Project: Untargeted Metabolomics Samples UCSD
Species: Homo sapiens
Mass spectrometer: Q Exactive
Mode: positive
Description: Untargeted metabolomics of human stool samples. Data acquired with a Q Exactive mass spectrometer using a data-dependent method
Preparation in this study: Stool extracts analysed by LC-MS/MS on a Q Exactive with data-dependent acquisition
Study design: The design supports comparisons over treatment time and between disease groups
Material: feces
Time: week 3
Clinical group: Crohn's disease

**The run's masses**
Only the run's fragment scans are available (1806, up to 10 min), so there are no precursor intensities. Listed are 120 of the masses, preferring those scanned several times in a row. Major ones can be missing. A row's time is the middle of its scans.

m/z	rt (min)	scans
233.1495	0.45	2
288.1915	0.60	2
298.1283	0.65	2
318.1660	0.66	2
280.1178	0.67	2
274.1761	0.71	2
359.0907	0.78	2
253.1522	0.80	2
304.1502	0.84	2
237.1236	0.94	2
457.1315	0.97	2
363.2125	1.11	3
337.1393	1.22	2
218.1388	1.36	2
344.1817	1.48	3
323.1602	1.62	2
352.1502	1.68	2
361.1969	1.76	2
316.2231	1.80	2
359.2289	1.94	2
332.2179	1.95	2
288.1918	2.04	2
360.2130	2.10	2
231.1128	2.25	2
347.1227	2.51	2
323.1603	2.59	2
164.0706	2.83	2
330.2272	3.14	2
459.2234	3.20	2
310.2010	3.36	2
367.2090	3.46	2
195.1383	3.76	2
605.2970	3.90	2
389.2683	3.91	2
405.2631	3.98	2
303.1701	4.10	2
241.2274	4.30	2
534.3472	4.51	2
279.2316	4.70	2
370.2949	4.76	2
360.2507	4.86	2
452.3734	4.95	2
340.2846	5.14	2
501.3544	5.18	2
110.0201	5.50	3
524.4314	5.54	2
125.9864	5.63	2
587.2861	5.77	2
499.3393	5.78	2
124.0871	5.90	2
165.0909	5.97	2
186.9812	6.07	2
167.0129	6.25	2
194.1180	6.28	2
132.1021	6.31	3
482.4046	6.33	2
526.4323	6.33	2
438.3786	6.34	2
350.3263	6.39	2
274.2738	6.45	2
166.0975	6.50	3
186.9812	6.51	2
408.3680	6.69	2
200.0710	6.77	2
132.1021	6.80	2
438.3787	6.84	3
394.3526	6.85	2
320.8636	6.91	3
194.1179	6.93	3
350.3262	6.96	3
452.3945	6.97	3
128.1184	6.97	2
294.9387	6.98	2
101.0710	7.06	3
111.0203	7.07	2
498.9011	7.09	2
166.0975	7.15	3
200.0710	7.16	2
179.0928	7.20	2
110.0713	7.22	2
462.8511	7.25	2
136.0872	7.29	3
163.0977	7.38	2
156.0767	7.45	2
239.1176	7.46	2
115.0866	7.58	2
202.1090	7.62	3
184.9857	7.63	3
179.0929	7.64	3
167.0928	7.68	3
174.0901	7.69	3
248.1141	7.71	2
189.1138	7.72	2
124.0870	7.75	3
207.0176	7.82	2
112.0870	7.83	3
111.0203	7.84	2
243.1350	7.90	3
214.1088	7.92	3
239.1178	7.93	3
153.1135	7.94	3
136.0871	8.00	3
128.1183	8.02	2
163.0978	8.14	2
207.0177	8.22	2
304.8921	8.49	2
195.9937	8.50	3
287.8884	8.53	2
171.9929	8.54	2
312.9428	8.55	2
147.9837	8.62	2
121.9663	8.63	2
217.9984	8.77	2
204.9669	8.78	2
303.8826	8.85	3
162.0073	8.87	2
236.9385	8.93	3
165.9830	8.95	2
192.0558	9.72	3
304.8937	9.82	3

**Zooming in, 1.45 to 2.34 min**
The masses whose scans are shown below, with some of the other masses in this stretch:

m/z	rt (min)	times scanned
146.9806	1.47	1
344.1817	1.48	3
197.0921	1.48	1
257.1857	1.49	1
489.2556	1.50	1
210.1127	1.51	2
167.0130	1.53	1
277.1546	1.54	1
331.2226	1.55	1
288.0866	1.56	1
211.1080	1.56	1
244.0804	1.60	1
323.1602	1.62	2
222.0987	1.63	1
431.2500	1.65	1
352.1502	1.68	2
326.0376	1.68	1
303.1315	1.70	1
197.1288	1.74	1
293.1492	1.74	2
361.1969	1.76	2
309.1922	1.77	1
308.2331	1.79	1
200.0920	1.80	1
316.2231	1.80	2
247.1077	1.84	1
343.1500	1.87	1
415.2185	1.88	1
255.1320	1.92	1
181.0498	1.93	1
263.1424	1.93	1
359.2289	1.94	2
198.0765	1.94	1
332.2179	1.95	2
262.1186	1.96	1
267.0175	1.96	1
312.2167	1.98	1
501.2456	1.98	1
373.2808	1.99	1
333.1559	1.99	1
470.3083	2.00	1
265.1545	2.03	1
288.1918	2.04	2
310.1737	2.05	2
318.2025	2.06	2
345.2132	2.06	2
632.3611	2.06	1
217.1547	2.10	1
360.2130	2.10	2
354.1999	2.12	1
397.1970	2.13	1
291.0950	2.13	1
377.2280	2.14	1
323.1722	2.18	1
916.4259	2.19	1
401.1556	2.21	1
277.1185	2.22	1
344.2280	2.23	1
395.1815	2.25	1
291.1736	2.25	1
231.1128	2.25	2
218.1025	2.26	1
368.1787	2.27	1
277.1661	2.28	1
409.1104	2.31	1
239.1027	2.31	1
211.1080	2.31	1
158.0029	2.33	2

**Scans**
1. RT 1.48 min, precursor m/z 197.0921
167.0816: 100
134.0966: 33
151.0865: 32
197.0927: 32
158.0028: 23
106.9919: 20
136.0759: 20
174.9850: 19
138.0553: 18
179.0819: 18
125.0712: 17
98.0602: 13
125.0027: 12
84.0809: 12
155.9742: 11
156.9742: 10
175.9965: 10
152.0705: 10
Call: C9H13N2O3+; most likely C9H12N2O3 as [M+H]+. No structure assigned.
Fragment ions: 84.0809 C5H10N+; 98.0602 C5H8NO+ loss of C4H5NO2; 125.0712 C6H9N2O+ loss of C3H4O2; 136.0759 C8H10NO+ loss of CH3NO2; 138.0553 C7H8NO2+ loss of C2H5NO; 151.0865 C8H11N2O+ loss of CH2O2; 152.0705 C8H10NO2+ loss of CH3NO; 167.0816 C8H11N2O2+ loss of CH2O; 179.0819 C9H11N2O2+ loss of H2O; 197.0927 C9H13N2O3+ precursor

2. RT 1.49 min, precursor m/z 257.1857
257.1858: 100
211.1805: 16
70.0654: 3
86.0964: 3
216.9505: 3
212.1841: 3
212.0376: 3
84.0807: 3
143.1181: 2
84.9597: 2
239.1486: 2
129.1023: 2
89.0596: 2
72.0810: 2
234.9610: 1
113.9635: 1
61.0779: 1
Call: Composition C13H25N2O3+; not identified further. Likely class: Carboxylic acids and derivatives.
Fragment ions: 70.0654 C4H8N+; 72.0810 C4H10N+; 84.0807 C5H10N+; 86.0964 C5H12N+; 129.1023 C6H13N2O+; 143.1181 C7H15N2O+; 211.1805 C12H23N2O+ loss of CH2O2; 257.1858 C13H25N2O3+ precursor

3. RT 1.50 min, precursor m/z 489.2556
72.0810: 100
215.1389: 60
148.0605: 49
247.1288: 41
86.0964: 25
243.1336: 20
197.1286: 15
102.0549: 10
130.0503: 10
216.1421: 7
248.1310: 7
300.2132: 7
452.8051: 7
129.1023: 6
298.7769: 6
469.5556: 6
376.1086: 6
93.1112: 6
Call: C21H37N4O9+; most likely C21H36N4O9 as [M+H]+. No structure assigned. Likely class: Polypeptides.
Fragment ions: 72.0810 C4H10N+; 86.0964 C5H12N+; 102.0549 C4H8NO2+; 129.1023 C6H13N2O+; 130.0503 C5H8NO3+; 148.0605 C5H10NO4+; 197.1286 C10H17N2O2+; 215.1389 C10H19N2O3+; 243.1336 C11H19N2O4+; 247.1288 C10H19N2O5+
Structure candidates for C21H36N4O9 [M+H]+, most likely first: CC(C)CC(NC(=O)C(N)CCC(=O)O)C(=O)NC(C(=O)NC(CCC(=O)O)C(=O)O)C(C)C (in silico): 6%; CCC(C)C(NC(=O)C(N)CCC(=O)O)C(=O)NC(C(=O)NC(CCC(=O)O)C(=O)O)C(C)C (in silico): 4%; other: 90%

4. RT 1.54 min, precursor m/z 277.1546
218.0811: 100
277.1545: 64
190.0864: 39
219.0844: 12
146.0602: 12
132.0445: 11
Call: C15H21N2O3+; most likely C15H21N2O3 as [M]+. No structure assigned.
Fragment ions: 132.0445 C8H6NO+; 146.0602 C9H8NO+; 190.0864 C11H12NO2+ loss of C4H9NO; 218.0811 C12H12NO3+ loss of C3H9N; 277.1545 C15H21N2O3+ precursor
Structure candidates for C15H21N2O3 [M]+, most likely first: C[N+](C)(C)CCOC(=O)CC1C(=O)Nc2ccccc21 (in silico): 13%; other: 87%

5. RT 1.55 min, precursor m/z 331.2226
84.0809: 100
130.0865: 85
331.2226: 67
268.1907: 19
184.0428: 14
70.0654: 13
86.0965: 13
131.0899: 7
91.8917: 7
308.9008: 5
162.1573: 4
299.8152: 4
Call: C16H31N2O5+; most likely C16H30N2O5 as [M+H]+. No structure assigned. Likely class: Carboxylic acids and derivatives.
Fragment ions: 70.0654 C4H8N+; 84.0809 C5H10N+; 86.0965 C5H12N+; 130.0865 C6H12NO2+; 268.1907 C15H26NO3+ loss of CH5NO2; 331.2226 C16H31N2O5+ precursor
Structure candidates for C16H30N2O5 [M+H]+, most likely first: NC(CCCCNC(=O)CCCCCCCCC(=O)O)C(=O)O (in silico): 12%; NCCCCC(NC(=O)CCCCCCCCC(=O)O)C(=O)O (in silico): 7%; other: 81%

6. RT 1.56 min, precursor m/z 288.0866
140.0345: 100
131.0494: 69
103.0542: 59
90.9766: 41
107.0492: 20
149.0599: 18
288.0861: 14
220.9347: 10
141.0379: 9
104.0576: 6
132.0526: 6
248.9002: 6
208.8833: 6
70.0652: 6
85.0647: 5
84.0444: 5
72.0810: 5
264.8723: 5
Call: C15H14NO5+; most likely C15H13NO5 as [M+H]+. No structure assigned.
Fragment ions: 70.0652 C4H8N+; 84.0444 C4H6NO+; 85.0647 C5H9O+; 103.0542 C8H7+; 107.0492 C7H7O+; 131.0494 C9H7O+; 140.0345 C6H6NO3+; 149.0599 C9H9O2+; 288.0861 C15H14NO5+ precursor
Structure candidates for C15H13NO5 [M+H]+, most likely first: O=C(OC(Cc1ccccc1)C(=O)O)c1cccnc1O (in silico): 17%; O=C(O)c1ccc(=O)n(C(Cc2ccccc2)C(=O)O)c1: 10%; other: 73%

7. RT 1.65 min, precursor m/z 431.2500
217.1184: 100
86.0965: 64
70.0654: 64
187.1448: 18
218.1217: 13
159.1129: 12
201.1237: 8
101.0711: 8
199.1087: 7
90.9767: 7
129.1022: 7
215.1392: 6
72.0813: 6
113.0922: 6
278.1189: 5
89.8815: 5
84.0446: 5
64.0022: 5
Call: C19H35N4O7+; most likely C19H34N4O7 as [M+H]+. No structure assigned. Likely class: Polypeptides.
Fragment ions: 70.0654 C4H8N+; 72.0813 C4H10N+; 84.0446 C4H6NO+; 86.0965 C5H12N+; 101.0711 C4H9N2O+; 129.1022 C6H13N2O+; 159.1129 C7H15N2O2+; 187.1448 C9H19N2O2+; 199.1087 C9H15N2O3+; 201.1237 C9H17N2O3+; 215.1392 C10H19N2O3+; 217.1184 C9H17N2O4+
Structure candidates for C19H34N4O7 [M+H]+, most likely first: CCC(C)C(N)C(=O)NC(C(=O)N1CCCC1C(=O)NC(C(=O)O)C(C)O)C(C)O (in silico): 20%; other: 80%

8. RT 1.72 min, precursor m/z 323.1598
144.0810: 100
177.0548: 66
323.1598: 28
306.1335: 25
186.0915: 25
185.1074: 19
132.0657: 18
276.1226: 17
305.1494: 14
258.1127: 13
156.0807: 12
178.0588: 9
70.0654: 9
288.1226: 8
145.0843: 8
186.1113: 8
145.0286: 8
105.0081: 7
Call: C16H23N2O5+; most likely C16H22N2O5 as [M+H]+. No structure assigned.
Fragment ions: 70.0654 C4H8N+; 132.0657 C5H10NO3+; 144.0810 C10H10N+; 145.0286 C9H5O2+; 156.0807 C11H10N+; 177.0548 C10H9O3+; 185.1074 C12H13N2+; 186.0915 C12H12NO+; 258.1127 C15H16NO3+; 276.1226 C15H18NO4+ loss of CH5NO; 288.1226 C16H18NO4+ loss of H2O + NH3; 305.1494 C16H21N2O4+ loss of H2O; 306.1335 C16H20NO5+ loss of NH3; 323.1598 C16H23N2O5+ precursor
Structure candidates for C16H22N2O5 [M+H]+, most likely first: NCCc1cn(C2OC(CO)C(O)C(O)C2O)c2ccccc12: 9%; OCC1OC(NCCc2c[nH]c3ccccc23)C(O)C(O)C1O (in silico): 3%; O=CC(NCCc1c[nH]c2ccccc12)C(O)C(O)C(O)CO (in silico): 3%; other: 85%

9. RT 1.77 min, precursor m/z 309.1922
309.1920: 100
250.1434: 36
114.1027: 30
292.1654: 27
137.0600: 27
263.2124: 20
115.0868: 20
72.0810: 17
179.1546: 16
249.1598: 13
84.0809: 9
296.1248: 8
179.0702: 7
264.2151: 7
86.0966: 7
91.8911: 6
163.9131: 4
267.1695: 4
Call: C15H25N4O3+; most likely C15H24N4O3 as [M+H]+. No structure assigned.
Fragment ions: 72.0810 C4H10N+; 84.0809 C5H10N+; 86.0966 C5H12N+; 114.1027 C5H12N3+; 115.0868 C5H11N2O+; 137.0600 C8H9O2+; 179.0702 C10H11O3+; 179.1546 C11H19N2+; 249.1598 C14H21N2O2+ loss of CH4N2O; 250.1434 C14H20NO3+ loss of CH5N3; 267.1695 C14H23N2O3+ loss of CH2N2; 292.1654 C15H22N3O3+ loss of NH3; 309.1920 C15H25N4O3+ precursor
Structure candidates for C15H24N4O3 [M+H]+, most likely first: COc1cc(CCC(=O)NCCCCNC(=N)N)ccc1O (in silico): 13%; COc1ccc(CCC(=O)NCCCCNC(=N)N)cc1O (in silico): 7%; other: 80%

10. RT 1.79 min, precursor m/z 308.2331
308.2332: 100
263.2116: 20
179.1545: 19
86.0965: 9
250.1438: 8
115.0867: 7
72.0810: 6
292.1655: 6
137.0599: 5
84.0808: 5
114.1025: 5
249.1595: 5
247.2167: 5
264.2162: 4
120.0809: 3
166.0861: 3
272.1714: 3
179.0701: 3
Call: Tentative composition C17H30N3O2+.
Fragment ions: 72.0810 C4H10N+; 84.0808 C5H10N+; 86.0965 C5H12N+; 114.1025 C5H12N3+; 115.0867 C5H11N2O+; 120.0809 C8H10N+; 137.0599 C8H9O2+; 166.0861 C9H12NO2+; 179.1545 C11H19N2+; 247.2167 C16H27N2+ loss of CH3NO2; 249.1595 C14H21N2O2+ loss of C3H9N; 263.2116 C16H27N2O+ loss of CH3NO; 308.2332 C17H30N3O2+ precursor

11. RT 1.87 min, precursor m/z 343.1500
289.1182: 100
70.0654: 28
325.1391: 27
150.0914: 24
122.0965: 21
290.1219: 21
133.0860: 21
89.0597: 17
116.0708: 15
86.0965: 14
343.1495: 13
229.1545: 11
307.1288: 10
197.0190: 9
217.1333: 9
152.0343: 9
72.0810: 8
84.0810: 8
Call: Tentative composition C15H23N2O7+. Another ion of the same compound would help confirm this.
Fragment ions: 70.0654 C4H8N+; 72.0810 C4H10N+; 84.0810 C5H10N+; 86.0965 C5H12N+; 89.0597 C4H9O2+; 116.0708 C5H10NO2+; 122.0965 C8H12N+; 133.0860 C6H13O3+; 150.0914 C9H12NO+; 152.0343 C7H6NO3+; 197.0190 C7H5N2O5+; 217.1333 C13H17N2O+; 229.1545 C11H21N2O3+; 289.1182 C15H17N2O4+ loss of 3 H2O; 307.1288 C15H19N2O5+ loss of 2 H2O; 325.1391 C15H21N2O6+ loss of H2O; 343.1495 C15H23N2O7+ precursor

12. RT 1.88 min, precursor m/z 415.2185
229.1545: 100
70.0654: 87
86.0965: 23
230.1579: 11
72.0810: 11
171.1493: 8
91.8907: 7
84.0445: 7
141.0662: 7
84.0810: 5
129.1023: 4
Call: C18H31N4O7+; most likely C18H30N4O7 as [M+H]+. No structure assigned.
Fragment ions: 70.0654 C4H8N+; 72.0810 C4H10N+; 84.0445 C4H6NO+; 84.0810 C5H10N+; 86.0965 C5H12N+; 129.1023 C6H13N2O+; 141.0662 C6H9N2O2+; 171.1493 C9H19N2O+; 229.1545 C11H21N2O3+

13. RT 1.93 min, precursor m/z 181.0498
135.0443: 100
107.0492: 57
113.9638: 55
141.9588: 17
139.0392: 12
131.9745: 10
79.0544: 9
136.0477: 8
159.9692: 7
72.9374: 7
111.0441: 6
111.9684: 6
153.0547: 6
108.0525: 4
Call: C9H9O4+; most likely C9H8O4 as [M+H]+. No structure assigned.
Fragment ions: 79.0544 C6H7+; 107.0492 C7H7O+ loss of C2H2O3; 111.0441 C6H7O2+ loss of C3H2O2; 135.0443 C8H7O2+ loss of CH2O2; 139.0392 C7H7O3+ loss of C2H2O; 153.0547 C8H9O3+ loss of CO
Structure candidates, most likely first: Salvianic acid A, O=C(O)C(O)Cc1ccc(O)c(O)c1 as [M+H-H2O]+: 5%; 3-(3,4-dioxocyclohexa-1,5-dien-1-yl)propanoic acid, O=C(O)CCC1=CC(=O)C(=O)C=C1 as [M+H]+: 5%; 4-Hydroxyphenylpyruvate, O=C(O)C(=O)Cc1ccc(O)cc1 as [M+H]+: 3%; O=C1CCC2(C=CC(=O)C3OC32)O1 as [M+H]+: 3%; other: 84%

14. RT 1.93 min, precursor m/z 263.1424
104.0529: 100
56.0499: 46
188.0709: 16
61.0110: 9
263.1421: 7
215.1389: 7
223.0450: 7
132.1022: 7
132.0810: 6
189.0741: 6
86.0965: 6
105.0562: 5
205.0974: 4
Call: Composition C11H23N2O3S+; not identified further. Likely class: Carboxylic acids and derivatives.
Fragment ions: 56.0499 C3H6N+; 61.0110 C2H5S+; 86.0965 C5H12N+; 104.0529 C4H10NS+; 132.0810 C9H10N+; 132.1022 C6H14NO2+; 215.1389 C10H19N2O3+ loss of CH4S; 263.1421 C11H23N2O3S+ precursor

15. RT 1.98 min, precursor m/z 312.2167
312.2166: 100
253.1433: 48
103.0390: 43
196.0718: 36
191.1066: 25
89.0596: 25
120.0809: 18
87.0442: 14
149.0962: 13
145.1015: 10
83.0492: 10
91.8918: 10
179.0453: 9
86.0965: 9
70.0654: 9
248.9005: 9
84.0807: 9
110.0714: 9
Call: C17H30NO4+; most likely C17H30NO4 as [M]+. No structure assigned.
Fragment ions: 70.0654 C4H8N+; 83.0492 C5H7O+; 84.0807 C5H10N+; 86.0965 C5H12N+; 87.0442 C4H7O2+; 103.0390 C4H7O3+; 120.0809 C8H10N+; 145.1015 C11H13+; 149.0962 C10H13O+; 253.1433 C14H21O4+ loss of C3H9N; 312.2166 C17H30NO4+ precursor

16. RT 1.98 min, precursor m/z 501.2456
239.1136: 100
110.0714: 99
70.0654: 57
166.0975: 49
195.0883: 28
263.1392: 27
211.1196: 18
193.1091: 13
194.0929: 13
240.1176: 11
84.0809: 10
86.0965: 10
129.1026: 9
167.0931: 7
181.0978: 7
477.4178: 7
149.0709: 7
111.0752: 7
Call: C24H33N6O6+; most likely C24H32N6O6 as [M+H]+. No structure assigned. Likely class: Polypeptides.
Fragment ions: 70.0654 C4H8N+; 84.0809 C5H10N+; 86.0965 C5H12N+; 110.0714 C5H8N3+; 129.1026 C6H13N2O+; 149.0709 C8H9N2O+; 166.0975 C8H12N3O+; 167.0931 C7H11N4O+; 181.0978 C9H13N2O2+; 193.1091 C9H13N4O+; 194.0929 C9H12N3O2+; 195.0883 C8H11N4O2+; 211.1196 C9H15N4O2+; 239.1136 C10H15N4O3+; 263.1392 C14H19N2O3+
Structure candidates for C24H32N6O6 [M+H]+, most likely first: CC(O)C(NC(=O)C(N)Cc1cnc[nH]1)C(=O)N1CCCC1C(=O)NC(Cc1ccccc1)C(=O)O (in silico): 21%; other: 79%

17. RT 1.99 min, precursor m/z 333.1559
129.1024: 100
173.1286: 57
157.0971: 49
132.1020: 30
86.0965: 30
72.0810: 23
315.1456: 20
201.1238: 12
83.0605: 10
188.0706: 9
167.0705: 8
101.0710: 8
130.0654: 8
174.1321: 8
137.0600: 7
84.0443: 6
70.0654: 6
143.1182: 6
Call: C16H21N4O4+; most likely C16H20N4O4 as [M+H]+. No structure assigned.
Fragment ions: 70.0654 C4H8N+; 72.0810 C4H10N+; 83.0605 C4H7N2+; 84.0443 C4H6NO+; 86.0965 C5H12N+; 101.0710 C4H9N2O+; 129.1024 C6H13N2O+; 130.0654 C9H8N+; 132.1020 C6H14NO2+; 137.0600 C8H9O2+; 143.1182 C7H15N2O+; 157.0971 C7H13N2O2+; 167.0705 C9H11O3+; 173.1286 C8H17N2O2+; 188.0706 C11H10NO2+; 201.1238 C9H17N2O3+; 315.1456 C16H19N4O3+ loss of H2O
Structure candidates for C16H20N4O4 [M+H]+, most likely first: Glutaminyl-tryptophan, NC(=O)CCC(N)C(=O)NC(Cc1c[nH]c2ccccc12)C(=O)O: 49%; other: 51%

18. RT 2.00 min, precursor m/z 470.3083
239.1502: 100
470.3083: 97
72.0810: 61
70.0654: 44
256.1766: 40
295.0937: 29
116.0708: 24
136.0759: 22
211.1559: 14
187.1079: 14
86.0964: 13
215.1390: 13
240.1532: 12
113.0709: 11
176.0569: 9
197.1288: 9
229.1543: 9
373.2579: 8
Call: C21H40N7O5+; most likely C21H39N7O5 as [M+H]+. No structure assigned. Likely class: Polypeptides.
Fragment ions: 70.0654 C4H8N+; 72.0810 C4H10N+; 86.0964 C5H12N+; 113.0709 C5H9N2O+; 116.0708 C5H10NO2+; 136.0759 C8H10NO+; 176.0569 C7H6N5O+; 187.1079 C8H15N2O3+; 197.1288 C10H17N2O2+; 211.1559 C10H19N4O+; 215.1390 C10H19N2O3+; 229.1543 C11H21N2O3+; 239.1502 C11H19N4O2+; 256.1766 C11H22N5O2+; 470.3083 C21H40N7O5+ precursor
Structure candidates for C21H39N7O5 [M+H]+, most likely first: CC(C)C(N)C(=O)NC(CCCNC(=N)N)C(=O)NC(C(=O)N1CCCC1C(=O)O)C(C)C (in silico): 15%; other: 85%

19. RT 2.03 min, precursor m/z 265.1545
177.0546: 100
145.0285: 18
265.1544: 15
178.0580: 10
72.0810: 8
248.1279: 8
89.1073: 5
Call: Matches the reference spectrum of Feruloylputrescine. Formula C14H20N2O3, ion [M+H]+, structure COc1cc(C=CC(=O)NCCCCN)ccc1O. Belongs to Phenylpropanoids and polyketides / Cinnamic acids and derivatives.
Fragment ions: 72.0810 C4H10N+ (*CCCCN); 89.1073 C4H13N2+ (*NCCCCN); 145.0285 C9H5O2+; 177.0546 C10H9O3+ feruloyl acylium; 248.1279 C14H18NO3+ loss of NH3; 265.1544 C14H21N2O3+ precursor

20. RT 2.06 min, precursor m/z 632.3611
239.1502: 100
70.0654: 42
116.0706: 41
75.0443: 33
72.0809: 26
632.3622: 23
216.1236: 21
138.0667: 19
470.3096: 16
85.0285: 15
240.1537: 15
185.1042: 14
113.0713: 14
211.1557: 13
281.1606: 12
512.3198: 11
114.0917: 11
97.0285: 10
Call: C27H50N7O10+; most likely C27H49N7O10 as [M+H]+. No structure assigned.
Fragment ions: 70.0654 C4H8N+; 72.0809 C4H10N+; 75.0443 C3H7O2+; 85.0285 C4H5O2+; 97.0285 C5H5O2+; 113.0713 C5H9N2O+; 114.0917 C6H12NO+; 116.0706 C5H10NO2+; 138.0667 C6H8N3O+; 185.1042 C7H13N4O2+; 211.1557 C10H19N4O+; 239.1502 C11H19N4O2+; 470.3096 C21H40N7O5+; 512.3198 C23H42N7O6+; 632.3622 C27H50N7O10+ precursor

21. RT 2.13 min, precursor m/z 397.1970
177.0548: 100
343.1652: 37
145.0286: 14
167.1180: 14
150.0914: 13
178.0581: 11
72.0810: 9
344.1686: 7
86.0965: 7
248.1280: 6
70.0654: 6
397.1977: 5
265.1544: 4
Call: C19H29N2O7+; most likely C19H28N2O7 as [M+H]+. No structure assigned.
Fragment ions: 70.0654 C4H8N+; 72.0810 C4H10N+; 86.0965 C5H12N+; 145.0286 C9H5O2+; 150.0914 C9H12NO+; 167.1180 C9H15N2O+; 177.0548 C10H9O3+; 248.1280 C14H18NO3+; 265.1544 C14H21N2O3+; 343.1652 C19H23N2O4+ loss of 3 H2O; 397.1977 C19H29N2O7+ precursor

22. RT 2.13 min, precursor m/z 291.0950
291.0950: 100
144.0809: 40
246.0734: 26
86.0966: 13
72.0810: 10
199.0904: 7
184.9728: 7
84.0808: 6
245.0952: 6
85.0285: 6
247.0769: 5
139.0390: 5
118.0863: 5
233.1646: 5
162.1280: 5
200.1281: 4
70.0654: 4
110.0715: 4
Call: Tentative composition C12H16N2NaO5+. Another ion of the same compound would help confirm this.
Fragment ions: 70.0654 C4H8N+; 72.0810 C4H10N+; 84.0808 C5H10N+; 85.0285 C4H5O2+; 86.0966 C5H12N+; 118.0863 C5H12NO2+; 139.0390 C7H7O3+; 144.0809 C10H10N+; 246.0734 C11H13NNaO4+ loss of CH3NO; 291.0950 C12H16N2NaO5+ precursor

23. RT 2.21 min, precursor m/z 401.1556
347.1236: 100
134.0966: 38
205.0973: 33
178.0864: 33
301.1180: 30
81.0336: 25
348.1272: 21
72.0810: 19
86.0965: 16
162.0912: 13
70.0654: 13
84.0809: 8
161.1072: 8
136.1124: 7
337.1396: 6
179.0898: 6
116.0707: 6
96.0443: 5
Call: Precursor loses 3 H2O to 347.1236. Formula candidates: C17H25N2O9+, score 0.88. Top candidate: [M+H]+ of C17H24N2O9. If C17H25N2O9+: assigned product ions: 347.1236 C17H19N2O6+, 337.1396 C16H21N2O6+, 301.1180 C16H17N2O4+, 205.0973 C11H13N2O2+, 178.0864 C10H12NO2+, 162.0912 C10H12NO+, 161.1072 C10H13N2+, 136.1124 C9H14N+, 134.0966 C9H12N+, 116.0707 C5H10NO2+, 96.0443 C5H6NO+, 86.0965 C5H12N+, 84.0809 C5H10N+, 81.0336 C5H5O+, 72.0810 C4H10N+, 70.0654 C4H8N+. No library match.

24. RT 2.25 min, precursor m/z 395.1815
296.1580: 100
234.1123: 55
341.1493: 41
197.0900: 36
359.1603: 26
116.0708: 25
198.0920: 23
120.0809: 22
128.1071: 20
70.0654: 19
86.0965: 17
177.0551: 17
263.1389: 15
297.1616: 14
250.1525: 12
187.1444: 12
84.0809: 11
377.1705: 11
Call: C19H27N2O7+; most likely C19H26N2O7 as [M+H]+. No structure assigned. This scan alone may not settle the call.
Fragment ions: 70.0654 C4H8N+; 84.0809 C5H10N+; 86.0965 C5H12N+; 116.0708 C5H10NO2+; 120.0809 C8H10N+; 128.1071 C7H14NO+; 177.0551 C10H9O3+; 187.1444 C9H19N2O2+; 198.0920 C13H12NO+; 234.1123 C13H16NO3+; 263.1389 C14H19N2O3+; 341.1493 C19H21N2O4+ loss of 3 H2O; 359.1603 C19H23N2O5+ loss of 2 H2O; 377.1705 C19H25N2O6+ loss of H2O

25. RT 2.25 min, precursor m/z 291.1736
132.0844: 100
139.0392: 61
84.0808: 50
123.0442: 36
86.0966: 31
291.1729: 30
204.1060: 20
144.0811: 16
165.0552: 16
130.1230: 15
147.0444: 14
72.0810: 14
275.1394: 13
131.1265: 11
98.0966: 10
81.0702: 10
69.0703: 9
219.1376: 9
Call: By mass alone: 130.1230 C7H16NO+, 98.0966 C6H12N+, 86.0966 C5H12N+, 84.0808 C5H10N+, 81.0702 C6H9+, 72.0810 C4H10N+, 69.0703 C5H9+. Commonly read as 86.0966 (leucine or isoleucine immonium), 84.0808 (lysine or pipecolate immonium), though other structures fit. Formula candidates: C13H27N2O3S+, score 0.49. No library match.

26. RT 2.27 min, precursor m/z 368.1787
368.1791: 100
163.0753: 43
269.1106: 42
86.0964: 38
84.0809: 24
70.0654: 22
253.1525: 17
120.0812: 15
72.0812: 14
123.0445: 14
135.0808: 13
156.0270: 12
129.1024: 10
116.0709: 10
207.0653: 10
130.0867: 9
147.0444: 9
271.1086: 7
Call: C15H27N3NaO6+; most likely C15H27N3O6 as [M+Na]+. No structure assigned. Another ion of the same compound would help confirm this.
Fragment ions: 70.0654 C4H8N+; 72.0812 C4H10N+; 84.0809 C5H10N+; 86.0964 C5H12N+; 116.0709 C5H10NO2+; 120.0812 C8H10N+; 123.0445 C7H7O2+; 129.1024 C6H13N2O+; 130.0867 C6H12NO2+; 135.0808 C9H11O+; 147.0444 C9H7O2+; 156.0270 C4H7NNaO4+; 163.0753 C10H11O2+; 253.1525 C11H22N2NaO3+; 269.1106 C10H18N2NaO5+ loss of C5H9NO; 368.1791 C15H27N3NaO6+ precursor

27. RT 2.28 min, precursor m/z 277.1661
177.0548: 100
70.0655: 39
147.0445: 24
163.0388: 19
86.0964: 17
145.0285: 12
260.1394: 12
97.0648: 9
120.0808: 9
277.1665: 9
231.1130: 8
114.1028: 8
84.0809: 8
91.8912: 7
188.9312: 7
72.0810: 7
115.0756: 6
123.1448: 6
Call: Precursor loses NH3 to 260.1394. By mass alone: 120.0808 C8H10N+, 115.0756 C6H11O2+, 114.1028 C5H12N3+, 97.0648 C6H9O+, 86.0964 C5H12N+, 84.0809 C5H10N+, 72.0810 C4H10N+, 70.0655 C4H8N+. Commonly read as 86.0964 (leucine or isoleucine immonium), 70.0655 (proline immonium), though other structures fit. No formula scored well. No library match.

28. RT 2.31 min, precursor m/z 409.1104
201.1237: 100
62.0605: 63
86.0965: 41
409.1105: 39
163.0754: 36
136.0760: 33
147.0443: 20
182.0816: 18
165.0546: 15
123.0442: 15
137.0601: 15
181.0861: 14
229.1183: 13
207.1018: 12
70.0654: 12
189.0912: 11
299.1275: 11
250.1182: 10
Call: By mass alone: 137.0601 C8H9O2+, 136.0760 C8H10NO+, 123.0442 C7H7O2+, 86.0965 C5H12N+, 70.0654 C4H8N+, 62.0605 C2H8NO+. Commonly read as 136.0760 (tyrosine immonium), 86.0965 (leucine or isoleucine immonium), though other structures fit. No formula scored well. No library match.

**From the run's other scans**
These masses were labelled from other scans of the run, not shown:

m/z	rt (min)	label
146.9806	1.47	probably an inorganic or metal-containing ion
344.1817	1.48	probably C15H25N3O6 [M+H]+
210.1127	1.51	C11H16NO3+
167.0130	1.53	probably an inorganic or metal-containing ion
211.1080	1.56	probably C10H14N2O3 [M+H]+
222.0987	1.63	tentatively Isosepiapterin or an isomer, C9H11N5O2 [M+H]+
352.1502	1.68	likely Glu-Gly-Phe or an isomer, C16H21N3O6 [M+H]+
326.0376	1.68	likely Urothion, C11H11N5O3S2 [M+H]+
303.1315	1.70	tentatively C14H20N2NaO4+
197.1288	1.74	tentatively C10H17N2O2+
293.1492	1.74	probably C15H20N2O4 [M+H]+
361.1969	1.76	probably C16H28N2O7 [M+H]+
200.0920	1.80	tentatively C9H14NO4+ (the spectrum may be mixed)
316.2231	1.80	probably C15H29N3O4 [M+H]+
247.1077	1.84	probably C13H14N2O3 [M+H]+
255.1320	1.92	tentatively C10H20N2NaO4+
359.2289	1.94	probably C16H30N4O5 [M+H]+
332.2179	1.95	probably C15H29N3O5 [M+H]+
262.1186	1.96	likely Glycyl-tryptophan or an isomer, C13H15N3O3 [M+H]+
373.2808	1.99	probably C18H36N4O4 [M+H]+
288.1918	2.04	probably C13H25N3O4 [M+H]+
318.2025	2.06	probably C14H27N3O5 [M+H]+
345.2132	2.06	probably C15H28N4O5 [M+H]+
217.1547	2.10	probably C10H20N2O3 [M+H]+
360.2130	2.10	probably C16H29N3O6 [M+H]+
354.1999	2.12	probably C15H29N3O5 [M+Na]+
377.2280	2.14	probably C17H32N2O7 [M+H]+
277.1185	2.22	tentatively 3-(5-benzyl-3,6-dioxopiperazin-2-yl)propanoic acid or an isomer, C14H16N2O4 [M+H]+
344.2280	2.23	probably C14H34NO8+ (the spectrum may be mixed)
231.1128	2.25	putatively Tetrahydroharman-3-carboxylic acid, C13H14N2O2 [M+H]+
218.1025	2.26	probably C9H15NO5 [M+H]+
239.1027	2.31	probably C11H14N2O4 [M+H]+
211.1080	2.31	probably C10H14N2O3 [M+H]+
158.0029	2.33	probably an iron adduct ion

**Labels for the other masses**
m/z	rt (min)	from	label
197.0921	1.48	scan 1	probably C9H12N2O3 [M+H]+
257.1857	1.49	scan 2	C13H25N2O3+
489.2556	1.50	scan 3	probably C21H36N4O9 [M+H]+
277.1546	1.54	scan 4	probably C15H21N2O3 [M]+
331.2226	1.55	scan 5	probably C16H30N2O5 [M+H]+
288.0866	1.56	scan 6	probably C15H13NO5 [M+H]+
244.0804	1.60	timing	probably [M+Na]+ of the molecule that gives 222.0987 (tentatively Isosepiapterin or an isomer)
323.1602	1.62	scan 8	probably C16H22N2O5 [M+H]+
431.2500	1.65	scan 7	probably C19H34N4O7 [M+H]+
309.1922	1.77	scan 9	probably C15H24N4O3 [M+H]+
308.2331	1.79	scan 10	tentatively C17H30N3O2+
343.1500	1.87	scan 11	tentatively C15H23N2O7+
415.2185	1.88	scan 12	probably C18H30N4O7 [M+H]+
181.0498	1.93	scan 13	probably C9H8O4 [M+H]+
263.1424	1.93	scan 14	C11H23N2O3S+
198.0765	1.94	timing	probably [M+NH4]+ of the molecule that gives 181.0498 (C9H8O4)
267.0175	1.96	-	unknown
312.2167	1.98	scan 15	probably C17H30NO4 [M]+
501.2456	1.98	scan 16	probably C24H32N6O6 [M+H]+
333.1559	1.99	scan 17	probably C16H20N4O4 [M+H]+
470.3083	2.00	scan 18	probably C21H39N7O5 [M+H]+
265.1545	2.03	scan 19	putatively Feruloylputrescine, C14H20N2O3 [M+H]+
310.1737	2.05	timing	probably [M+Na]+ of the molecule that gives 288.1918 (C13H25N3O4)
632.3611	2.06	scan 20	probably C27H49N7O10 [M+H]+
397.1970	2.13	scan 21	probably C19H28N2O7 [M+H]+
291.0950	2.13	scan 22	tentatively C12H16N2NaO5+
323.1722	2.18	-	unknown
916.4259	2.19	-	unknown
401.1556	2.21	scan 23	unknown
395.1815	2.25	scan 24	probably C19H26N2O7 [M+H]+
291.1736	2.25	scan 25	unknown
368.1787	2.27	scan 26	probably C15H27N3O6 [M+Na]+
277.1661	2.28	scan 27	unknown
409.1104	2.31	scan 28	unknown

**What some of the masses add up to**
- At 1.63 min, 2 masses probably come from one molecule, tentatively Isosepiapterin or an isomer (C9H11N5O2): 222.0987 [M+H]+ and 244.0804 [M+Na]+.
- At 1.93 min, 2 masses probably come from one molecule, C9H8O4: 181.0498 [M+H]+ and 198.0765 [M+NH4]+.
- At 2.04 min, 2 masses probably come from one molecule, C13H25N3O4: 288.1918 [M+H]+ and 310.1737 [M+Na]+.